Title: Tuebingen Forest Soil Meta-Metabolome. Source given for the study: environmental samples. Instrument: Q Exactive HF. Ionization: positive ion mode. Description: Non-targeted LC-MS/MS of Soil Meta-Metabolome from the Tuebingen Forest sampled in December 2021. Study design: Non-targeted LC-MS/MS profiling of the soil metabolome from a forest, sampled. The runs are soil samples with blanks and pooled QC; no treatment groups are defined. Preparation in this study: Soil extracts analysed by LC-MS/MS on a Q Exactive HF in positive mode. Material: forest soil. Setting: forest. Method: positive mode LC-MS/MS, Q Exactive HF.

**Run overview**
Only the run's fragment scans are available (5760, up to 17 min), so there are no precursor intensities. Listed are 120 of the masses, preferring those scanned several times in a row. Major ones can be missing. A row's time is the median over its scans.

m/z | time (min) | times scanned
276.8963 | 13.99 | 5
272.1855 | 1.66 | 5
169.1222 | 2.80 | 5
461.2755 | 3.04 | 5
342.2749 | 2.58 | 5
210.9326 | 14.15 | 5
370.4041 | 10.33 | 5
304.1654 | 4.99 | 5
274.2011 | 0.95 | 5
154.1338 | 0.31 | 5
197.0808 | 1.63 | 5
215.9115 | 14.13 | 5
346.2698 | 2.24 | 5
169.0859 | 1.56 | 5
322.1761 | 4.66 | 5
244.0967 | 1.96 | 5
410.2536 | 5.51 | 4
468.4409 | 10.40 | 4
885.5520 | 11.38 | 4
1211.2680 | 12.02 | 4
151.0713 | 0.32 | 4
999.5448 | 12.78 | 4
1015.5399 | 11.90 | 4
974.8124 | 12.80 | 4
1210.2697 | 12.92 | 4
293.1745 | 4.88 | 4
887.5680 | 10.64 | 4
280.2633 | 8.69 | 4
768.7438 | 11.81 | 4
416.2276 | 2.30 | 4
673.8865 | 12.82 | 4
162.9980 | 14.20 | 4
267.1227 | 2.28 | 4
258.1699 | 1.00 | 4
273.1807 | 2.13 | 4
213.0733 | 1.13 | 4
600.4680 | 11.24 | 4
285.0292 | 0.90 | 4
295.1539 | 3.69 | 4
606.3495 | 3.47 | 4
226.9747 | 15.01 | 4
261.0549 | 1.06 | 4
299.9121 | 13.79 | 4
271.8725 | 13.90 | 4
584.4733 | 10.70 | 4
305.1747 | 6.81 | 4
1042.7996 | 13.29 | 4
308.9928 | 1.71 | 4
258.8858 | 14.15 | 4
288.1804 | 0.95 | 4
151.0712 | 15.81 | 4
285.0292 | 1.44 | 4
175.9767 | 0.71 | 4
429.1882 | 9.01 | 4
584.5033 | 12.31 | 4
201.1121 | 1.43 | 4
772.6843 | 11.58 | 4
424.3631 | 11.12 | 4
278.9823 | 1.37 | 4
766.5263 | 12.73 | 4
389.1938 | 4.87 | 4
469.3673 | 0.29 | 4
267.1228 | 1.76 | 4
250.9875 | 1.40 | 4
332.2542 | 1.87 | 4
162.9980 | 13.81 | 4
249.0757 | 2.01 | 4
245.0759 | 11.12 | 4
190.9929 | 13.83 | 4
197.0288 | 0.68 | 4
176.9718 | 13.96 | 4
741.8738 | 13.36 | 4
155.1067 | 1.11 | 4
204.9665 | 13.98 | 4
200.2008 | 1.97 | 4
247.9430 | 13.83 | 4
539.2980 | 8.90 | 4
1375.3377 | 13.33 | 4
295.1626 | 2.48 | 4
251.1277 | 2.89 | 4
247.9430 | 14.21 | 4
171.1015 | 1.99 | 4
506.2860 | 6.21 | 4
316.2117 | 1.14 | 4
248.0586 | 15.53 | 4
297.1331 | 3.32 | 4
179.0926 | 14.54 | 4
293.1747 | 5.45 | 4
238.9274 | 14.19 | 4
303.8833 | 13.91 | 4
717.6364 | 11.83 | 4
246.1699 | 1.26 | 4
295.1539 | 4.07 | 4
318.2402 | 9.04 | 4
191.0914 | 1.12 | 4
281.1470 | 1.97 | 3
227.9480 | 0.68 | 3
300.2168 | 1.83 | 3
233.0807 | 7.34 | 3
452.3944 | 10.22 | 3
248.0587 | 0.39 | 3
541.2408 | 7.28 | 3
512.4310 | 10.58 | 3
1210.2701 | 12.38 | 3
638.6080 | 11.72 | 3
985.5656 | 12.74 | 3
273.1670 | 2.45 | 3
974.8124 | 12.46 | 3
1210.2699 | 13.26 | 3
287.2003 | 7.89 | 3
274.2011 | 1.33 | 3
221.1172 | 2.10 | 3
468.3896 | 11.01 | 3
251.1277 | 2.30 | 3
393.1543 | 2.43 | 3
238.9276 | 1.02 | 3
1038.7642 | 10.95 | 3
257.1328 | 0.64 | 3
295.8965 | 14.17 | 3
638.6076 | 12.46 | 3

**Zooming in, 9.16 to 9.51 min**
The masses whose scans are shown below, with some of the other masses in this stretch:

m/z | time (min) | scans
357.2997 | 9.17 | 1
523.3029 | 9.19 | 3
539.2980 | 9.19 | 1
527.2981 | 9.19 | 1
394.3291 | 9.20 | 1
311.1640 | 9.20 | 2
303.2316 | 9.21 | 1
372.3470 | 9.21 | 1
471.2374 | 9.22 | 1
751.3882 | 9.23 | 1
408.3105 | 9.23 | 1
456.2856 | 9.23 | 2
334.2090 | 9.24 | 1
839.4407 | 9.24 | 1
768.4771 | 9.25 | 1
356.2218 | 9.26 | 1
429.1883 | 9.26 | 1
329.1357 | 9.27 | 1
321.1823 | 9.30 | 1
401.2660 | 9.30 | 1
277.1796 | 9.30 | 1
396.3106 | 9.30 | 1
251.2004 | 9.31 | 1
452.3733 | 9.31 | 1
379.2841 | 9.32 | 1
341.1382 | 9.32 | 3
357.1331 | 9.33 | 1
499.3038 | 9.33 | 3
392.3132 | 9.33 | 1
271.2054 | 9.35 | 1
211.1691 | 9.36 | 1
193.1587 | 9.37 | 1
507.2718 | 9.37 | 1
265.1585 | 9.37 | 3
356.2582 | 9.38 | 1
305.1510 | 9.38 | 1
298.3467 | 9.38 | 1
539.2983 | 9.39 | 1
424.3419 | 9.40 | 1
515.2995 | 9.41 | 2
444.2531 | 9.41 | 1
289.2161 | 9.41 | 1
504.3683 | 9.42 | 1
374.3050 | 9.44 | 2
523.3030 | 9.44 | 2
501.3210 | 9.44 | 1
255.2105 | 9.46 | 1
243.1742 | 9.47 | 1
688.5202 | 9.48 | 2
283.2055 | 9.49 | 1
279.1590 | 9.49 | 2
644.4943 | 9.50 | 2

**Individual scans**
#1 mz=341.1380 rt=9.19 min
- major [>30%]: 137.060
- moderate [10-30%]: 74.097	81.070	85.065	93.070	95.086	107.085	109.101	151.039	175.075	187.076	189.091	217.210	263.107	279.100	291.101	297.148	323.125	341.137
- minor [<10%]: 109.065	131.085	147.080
The ion is C20H21O5+.
Peak formulas, by exact mass:
  81.070 C6H9+
  85.065 C5H9O+
  93.070 C7H9+
  95.086 C7H11+
  107.085 C8H11+
  109.065 C7H9O+
  109.101 C8H13+
  137.060 C8H9O2+
  151.039 C8H7O3+
  175.075 C11H11O2+
  187.076 C12H11O2+
  189.091 C12H13O2+
  263.107 C18H15O2+ (loss of C2H6O3)
  341.137 C20H21O5+ precursor
Possible structures (probability):
  pinoresinol, COc1cc(C2OCC3C(c4ccc(O)c(OC)c4)OCC23)ccc1O as [M+H-H2O]+, p=0.23
  COc1cc(C2OCC3C(c4ccc5c(c4)CO5)OCC23)ccc1O as [M+H]+, p=0.03
  not listed, p=0.74

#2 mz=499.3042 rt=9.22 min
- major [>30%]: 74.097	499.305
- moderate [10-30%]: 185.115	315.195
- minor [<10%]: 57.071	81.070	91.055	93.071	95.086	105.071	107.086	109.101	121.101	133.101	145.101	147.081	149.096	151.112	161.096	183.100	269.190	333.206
Ion formula probably C30H43O6+. A better scan would help confirm this.
Peak formulas, by exact mass:
  57.071 C4H9+
  81.070 C6H9+
  91.055 C7H7+
  93.071 C7H9+
  95.086 C7H11+
  105.071 C8H9+
  107.086 C8H11+
  109.101 C8H13+
  151.112 C10H15O+
  161.096 C11H13O+
  269.190 C19H25O+
  315.195 C20H27O3+
  333.206 C20H29O4+
  499.305 C30H43O6+ precursor

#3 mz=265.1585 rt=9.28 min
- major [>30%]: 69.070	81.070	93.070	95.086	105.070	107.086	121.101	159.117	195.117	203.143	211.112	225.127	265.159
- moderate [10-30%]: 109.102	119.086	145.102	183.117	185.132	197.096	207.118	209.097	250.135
The ion is C19H21O+.
Peak formulas, by exact mass:
  69.070 C5H9+
  81.070 C6H9+
  93.070 C7H9+
  95.086 C7H11+
  105.070 C8H9+
  107.086 C8H11+
  109.102 C8H13+
  119.086 C9H11+
  183.117 C14H15+ (loss of C5H6O)
  185.132 C14H17+ (loss of C5H4O)
  195.117 C15H15+ (loss of C4H6O)
  197.096 C14H13O+ (loss of C5H8)
  207.118 C16H15+ (loss of C3H6O)
  209.097 C15H13O+ (loss of C4H8)
  211.112 C15H15O+ (loss of C4H6)
  225.127 C16H17O+ (loss of C3H4)
  250.135 C18H18O+•
  265.159 C19H21O+ precursor

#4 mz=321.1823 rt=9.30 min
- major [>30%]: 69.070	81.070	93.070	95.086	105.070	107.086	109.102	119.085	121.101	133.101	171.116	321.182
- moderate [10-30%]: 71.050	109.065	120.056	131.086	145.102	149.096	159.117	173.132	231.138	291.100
The ion is C20H26NaO2+. This ion alone may not settle the call.
Peak formulas, by exact mass:
  69.070 C5H9+
  71.050 C4H7O+
  81.070 C6H9+
  93.070 C7H9+
  95.086 C7H11+
  105.070 C8H9+
  107.086 C8H11+
  109.065 C7H9O+
  109.102 C8H13+
  119.085 C9H11+
  171.116 C13H15+
  173.132 C13H17+
  231.138 C15H19O2+ (loss of C5H7Na)
  321.182 C20H26NaO2+ precursor

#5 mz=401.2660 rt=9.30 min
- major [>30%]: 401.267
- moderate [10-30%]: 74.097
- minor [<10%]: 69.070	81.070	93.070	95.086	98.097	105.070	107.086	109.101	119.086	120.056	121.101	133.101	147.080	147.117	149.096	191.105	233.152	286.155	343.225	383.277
The ion is C23H38NaO4+. This ion alone may not settle the call.
Peak formulas, by exact mass:
  69.070 C5H9+
  81.070 C6H9+
  93.070 C7H9+
  95.086 C7H11+
  105.070 C8H9+
  107.086 C8H11+
  109.101 C8H13+
  119.086 C9H11+
  147.117 C11H15+
  191.105 C10H16NaO2+
  233.152 C13H22NaO2+
  286.155 C16H23NaO3+•
  343.225 C20H32NaO3+ (loss of C3H6O)
  401.267 C23H38NaO4+ precursor

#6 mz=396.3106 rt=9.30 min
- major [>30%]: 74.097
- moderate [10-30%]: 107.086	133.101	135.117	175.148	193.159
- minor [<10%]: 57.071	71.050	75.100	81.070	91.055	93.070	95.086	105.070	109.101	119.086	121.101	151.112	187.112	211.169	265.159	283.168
The ion is C23H42NO4+.
Peak formulas, by exact mass:
  57.071 C4H9+
  71.050 C4H7O+
  81.070 C6H9+
  93.070 C7H9+
  95.086 C7H11+
  105.070 C8H9+
  107.086 C8H11+
  109.101 C8H13+
  119.086 C9H11+
  135.117 C10H15+
  151.112 C10H15O+
  175.148 C13H19+
  193.159 C13H21O+

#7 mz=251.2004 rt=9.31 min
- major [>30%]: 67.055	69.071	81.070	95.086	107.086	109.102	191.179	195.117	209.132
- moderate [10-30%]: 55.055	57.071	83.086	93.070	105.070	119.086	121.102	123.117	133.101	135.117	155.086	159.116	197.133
Likely formula C16H26O2 ([M+H]+, ion C16H27O2+).
Peak formulas, by exact mass:
  55.055 C4H7+
  57.071 C4H9+
  67.055 C5H7+
  69.071 C5H9+
  81.070 C6H9+
  83.086 C6H11+
  93.070 C7H9+
  95.086 C7H11+
  105.070 C8H9+
  107.086 C8H11+
  109.102 C8H13+
  119.086 C9H11+
  123.117 C9H15+
  135.117 C10H15+
  191.179 C14H23+ (loss of C2H4O2)
Possible structures for C16H26O2 [M+H]+ (probability):
  Sclareolide, CC1(C)CCCC2(C)C1CCC1(C)OC(=O)CC12, p=0.12
  CC1CCC2C(C)(C)CCCC23OC(=O)CC13C, p=0.07
  CC1CCC2C(C)(C)CCCC23CC(=O)OC13C, p=0.05
  CC1CC2C(C)(C)CCCC2(C)C2CC(=O)OC12, p=0.04
  not listed, p=0.72

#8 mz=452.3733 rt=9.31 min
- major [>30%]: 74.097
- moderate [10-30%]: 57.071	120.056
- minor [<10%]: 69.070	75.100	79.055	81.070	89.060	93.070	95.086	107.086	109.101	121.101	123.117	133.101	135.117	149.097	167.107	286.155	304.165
Ion formula probably C27H50NO4+.
Peak formulas, by exact mass:
  57.071 C4H9+
  81.070 C6H9+
  93.070 C7H9+
  107.086 C8H11+
  109.101 C8H13+
  135.117 C10H15+

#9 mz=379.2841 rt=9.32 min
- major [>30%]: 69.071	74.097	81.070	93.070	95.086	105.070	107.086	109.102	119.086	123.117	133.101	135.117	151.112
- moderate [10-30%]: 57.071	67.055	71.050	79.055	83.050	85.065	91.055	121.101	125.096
The ion is C23H39O4+.
Peak formulas, by exact mass:
  57.071 C4H9+
  67.055 C5H7+
  69.071 C5H9+
  71.050 C4H7O+
  79.055 C6H7+
  81.070 C6H9+
  83.050 C5H7O+
  85.065 C5H9O+
  91.055 C7H7+
  93.070 C7H9+
  95.086 C7H11+
  105.070 C8H9+
  107.086 C8H11+
  109.102 C8H13+
  119.086 C9H11+
  123.117 C9H15+
  125.096 C8H13O+
  135.117 C10H15+
  151.112 C10H15O+

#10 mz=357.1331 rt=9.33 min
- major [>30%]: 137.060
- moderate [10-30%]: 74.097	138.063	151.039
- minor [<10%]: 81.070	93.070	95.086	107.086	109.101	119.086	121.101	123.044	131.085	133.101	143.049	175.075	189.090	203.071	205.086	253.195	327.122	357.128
Likely formula C20H20O6 ([M+H]+, ion C20H21O6+).
Peak formulas, by exact mass:
  81.070 C6H9+
  93.070 C7H9+
  95.086 C7H11+
  107.086 C8H11+
  109.101 C8H13+
  119.086 C9H11+
  123.044 C7H7O2+
  137.060 C8H9O2+
  151.039 C8H7O3+
  175.075 C11H11O2+
  189.090 C12H13O2+
  203.071 C12H11O3+
  205.086 C12H13O3+
  327.122 C19H19O5+ (loss of CH2O)
Possible structures (probability):
  Pluviatilol, COc1cc(C2OCC3C(c4ccc5c(c4)OCO5)OCC23)ccc1O as [M+H]+, p=0.24
  6-hydroxypinoresinol, COc1cc(C2OCC3C2COC3(O)c2ccc(O)c(OC)c2)ccc1O as [M+H-H2O]+, p=0.09
  not listed, p=0.67

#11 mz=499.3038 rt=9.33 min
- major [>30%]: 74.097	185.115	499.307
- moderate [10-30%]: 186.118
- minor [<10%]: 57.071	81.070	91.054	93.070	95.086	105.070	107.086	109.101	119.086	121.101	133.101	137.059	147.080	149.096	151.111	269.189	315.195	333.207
Ion formula probably C30H43O6+. A better scan would help confirm this. Some main peaks are unassigned, so the spectrum may be mixed.

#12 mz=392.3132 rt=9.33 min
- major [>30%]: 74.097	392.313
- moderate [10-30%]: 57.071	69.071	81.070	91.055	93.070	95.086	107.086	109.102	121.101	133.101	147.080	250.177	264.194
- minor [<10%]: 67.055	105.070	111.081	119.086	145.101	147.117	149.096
Likely formula C22H43NO3 ([M+Na]+, ion C22H43NNaO3+). This ion alone may not settle the call.
Peak formulas, by exact mass:
  57.071 C4H9+
  67.055 C5H7+
  69.071 C5H9+
  74.097 C4H12N+
  81.070 C6H9+
  91.055 C7H7+
  93.070 C7H9+
  95.086 C7H11+
  105.070 C8H9+
  107.086 C8H11+
  109.102 C8H13+
  111.081 C7H11O+
  119.086 C9H11+
  147.117 C11H15+
  264.194 C14H27NNaO2+
  392.313 C22H43NNaO3+ precursor

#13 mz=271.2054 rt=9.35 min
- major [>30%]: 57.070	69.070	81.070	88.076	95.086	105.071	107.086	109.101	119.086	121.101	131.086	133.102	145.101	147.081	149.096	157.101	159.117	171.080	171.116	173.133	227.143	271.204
The ion is C19H27O+. Possibly formed in the source.
Peak formulas, by exact mass:
  57.070 C4H9+
  69.070 C5H9+
  81.070 C6H9+
  95.086 C7H11+
  105.071 C8H9+
  107.086 C8H11+
  109.101 C8H13+
  119.086 C9H11+
  157.101 C12H13+
  171.080 C12H11O+
  171.116 C13H15+
  173.133 C13H17+ (loss of C6H10O)
  227.143 C16H19O+ (loss of C3H8)
  271.204 C19H27O+ precursor

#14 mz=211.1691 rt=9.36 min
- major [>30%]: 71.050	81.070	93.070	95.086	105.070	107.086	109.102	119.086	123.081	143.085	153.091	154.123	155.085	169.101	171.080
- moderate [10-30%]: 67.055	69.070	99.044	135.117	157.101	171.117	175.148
The ion is C13H23O2+.
Peak formulas, by exact mass:
  67.055 C5H7+
  69.070 C5H9+
  71.050 C4H7O+
  81.070 C6H9+
  93.070 C7H9+
  95.086 C7H11+
  99.044 C5H7O2+
  105.070 C8H9+
  107.086 C8H11+
  109.102 C8H13+
  135.117 C10H15+ (loss of C3H8O2)
  153.091 C9H13O2+ (loss of C4H10)
  175.148 C13H19+ (loss of 2 H2O)

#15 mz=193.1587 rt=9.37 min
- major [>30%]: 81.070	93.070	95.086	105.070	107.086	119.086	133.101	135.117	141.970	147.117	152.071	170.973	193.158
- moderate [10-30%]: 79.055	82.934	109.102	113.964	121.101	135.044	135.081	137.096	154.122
Likely formula C13H20O ([M+H]+, ion C13H21O+).
Peak formulas, by exact mass:
  79.055 C6H7+
  81.070 C6H9+
  93.070 C7H9+
  95.086 C7H11+ (loss of C6H10O)
  105.070 C8H9+ (loss of C5H12O)
  107.086 C8H11+ (loss of C5H10O)
  109.102 C8H13+ (loss of C5H8O)
  119.086 C9H11+ (loss of C4H10O)
  135.117 C10H15+ (loss of C3H6O)
  137.096 C9H13O+ (loss of C4H8)
  147.117 C11H15+ (loss of C2H6O)
  193.158 C13H21O+ precursor

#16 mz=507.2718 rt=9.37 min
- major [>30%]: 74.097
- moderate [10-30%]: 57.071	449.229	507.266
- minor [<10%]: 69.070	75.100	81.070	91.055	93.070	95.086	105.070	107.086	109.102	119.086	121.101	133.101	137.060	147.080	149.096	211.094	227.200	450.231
Ion formula probably C29H40NaO6+. This ion alone may not settle the call. Some main peaks are unassigned, so the spectrum may be mixed.

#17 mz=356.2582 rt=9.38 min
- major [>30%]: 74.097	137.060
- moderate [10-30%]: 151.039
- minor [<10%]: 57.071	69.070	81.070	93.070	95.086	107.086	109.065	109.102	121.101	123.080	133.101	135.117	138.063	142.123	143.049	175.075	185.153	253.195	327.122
The ion is C23H34NO2+. A better scan would help confirm this.
Peak formulas, by exact mass:
  57.071 C4H9+
  69.070 C5H9+
  74.097 C4H12N+
  81.070 C6H9+
  93.070 C7H9+
  95.086 C7H11+
  107.086 C8H11+
  109.065 C7H9O+
  109.102 C8H13+
  135.117 C10H15+
  137.060 C8H9O2+
  142.123 C8H16NO+
  143.049 C10H7O+
  175.075 C11H11O2+
  185.153 C11H21O2+
  253.195 C19H25+

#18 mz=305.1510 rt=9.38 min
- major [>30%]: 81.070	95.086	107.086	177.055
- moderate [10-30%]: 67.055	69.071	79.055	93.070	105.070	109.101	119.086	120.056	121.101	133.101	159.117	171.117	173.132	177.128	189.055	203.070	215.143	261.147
The ion is C19H22NaO2+. This ion alone may not settle the call.
Peak formulas, by exact mass:
  67.055 C5H7+
  69.071 C5H9+
  79.055 C6H7+
  81.070 C6H9+
  93.070 C7H9+
  95.086 C7H11+
  105.070 C8H9+
  107.086 C8H11+
  109.101 C8H13+
  119.086 C9H11+
  171.117 C13H15+
  173.132 C13H17+
  177.128 C12H17O+

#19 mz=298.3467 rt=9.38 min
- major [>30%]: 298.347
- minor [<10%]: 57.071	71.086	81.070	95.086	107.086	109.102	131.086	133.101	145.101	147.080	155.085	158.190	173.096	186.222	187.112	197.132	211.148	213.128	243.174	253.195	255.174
The ion is C20H44N+.

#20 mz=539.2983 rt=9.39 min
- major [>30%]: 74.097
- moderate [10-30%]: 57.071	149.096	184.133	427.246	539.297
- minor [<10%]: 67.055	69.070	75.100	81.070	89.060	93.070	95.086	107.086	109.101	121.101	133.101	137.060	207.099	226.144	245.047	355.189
Ion formula probably C30H44NaO7+. Some main peaks are unassigned, so the spectrum may be mixed.

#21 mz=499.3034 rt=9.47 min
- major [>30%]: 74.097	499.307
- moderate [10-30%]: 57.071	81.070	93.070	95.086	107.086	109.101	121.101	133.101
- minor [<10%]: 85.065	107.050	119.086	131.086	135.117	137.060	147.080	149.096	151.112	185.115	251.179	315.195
Small ions: 151.112 C10H15O+, 135.117 C10H15+, 119.086 C9H11+, 109.101 C8H13+, 107.086 C8H11+, 107.050 C7H7O+, 95.086 C7H11+, 93.070 C7H9+, 85.065 C5H9O+, 81.070 C6H9+, 74.097 C4H12N+, 57.071 C4H9+. No confident formula. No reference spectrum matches.

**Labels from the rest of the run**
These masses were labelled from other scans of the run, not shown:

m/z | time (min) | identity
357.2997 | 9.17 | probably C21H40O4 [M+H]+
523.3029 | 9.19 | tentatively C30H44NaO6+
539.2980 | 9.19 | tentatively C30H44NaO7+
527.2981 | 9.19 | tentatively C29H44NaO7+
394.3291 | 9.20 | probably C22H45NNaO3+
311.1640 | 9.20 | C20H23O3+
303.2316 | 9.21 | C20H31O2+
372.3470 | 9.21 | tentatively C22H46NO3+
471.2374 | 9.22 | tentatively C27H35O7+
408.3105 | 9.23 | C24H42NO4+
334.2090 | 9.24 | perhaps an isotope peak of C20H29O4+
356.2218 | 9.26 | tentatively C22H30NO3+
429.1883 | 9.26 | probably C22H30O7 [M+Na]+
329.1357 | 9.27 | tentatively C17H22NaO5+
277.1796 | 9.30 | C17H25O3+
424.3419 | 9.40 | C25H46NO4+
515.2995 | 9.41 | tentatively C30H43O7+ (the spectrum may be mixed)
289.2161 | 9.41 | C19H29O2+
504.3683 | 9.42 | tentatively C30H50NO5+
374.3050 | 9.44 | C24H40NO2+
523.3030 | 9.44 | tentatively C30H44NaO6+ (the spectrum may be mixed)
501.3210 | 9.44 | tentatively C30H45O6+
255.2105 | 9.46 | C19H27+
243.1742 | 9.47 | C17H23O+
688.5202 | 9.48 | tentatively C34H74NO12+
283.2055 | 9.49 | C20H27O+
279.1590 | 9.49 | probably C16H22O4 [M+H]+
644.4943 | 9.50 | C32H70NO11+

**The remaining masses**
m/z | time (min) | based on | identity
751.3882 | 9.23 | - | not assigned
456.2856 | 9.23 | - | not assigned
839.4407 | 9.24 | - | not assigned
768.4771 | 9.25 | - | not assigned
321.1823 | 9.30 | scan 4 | probably C20H26NaO2+
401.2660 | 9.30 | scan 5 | probably C23H38NaO4+
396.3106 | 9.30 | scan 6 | C23H42NO4+
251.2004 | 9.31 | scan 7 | probably C16H26O2 [M+H]+
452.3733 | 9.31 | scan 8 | tentatively C27H50NO4+
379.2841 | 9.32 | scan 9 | C23H39O4+
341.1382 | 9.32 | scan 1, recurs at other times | C20H21O5+ (perhaps background, or a peak's tail)
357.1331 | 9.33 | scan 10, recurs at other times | probably C20H20O6 [M+H]+ (perhaps background, or a peak's tail)
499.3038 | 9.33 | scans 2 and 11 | tentatively C30H43O6+
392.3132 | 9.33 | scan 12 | probably C22H43NO3 [M+Na]+
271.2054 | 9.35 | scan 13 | C19H27O+
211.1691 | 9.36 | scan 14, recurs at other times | C13H23O2+ (perhaps background, or a peak's tail)
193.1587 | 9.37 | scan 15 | probably C13H20O [M+H]+
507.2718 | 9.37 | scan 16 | tentatively C29H40NaO6+ (the spectrum may be mixed)
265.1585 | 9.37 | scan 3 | C19H21O+
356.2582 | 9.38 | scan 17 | probably C23H34NO2+
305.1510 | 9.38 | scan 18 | probably C19H22NaO2+
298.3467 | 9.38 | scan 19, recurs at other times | probably C20H44N+ (perhaps background, or a peak's tail)
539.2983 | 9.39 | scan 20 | tentatively C30H44NaO7+ (the spectrum may be mixed)
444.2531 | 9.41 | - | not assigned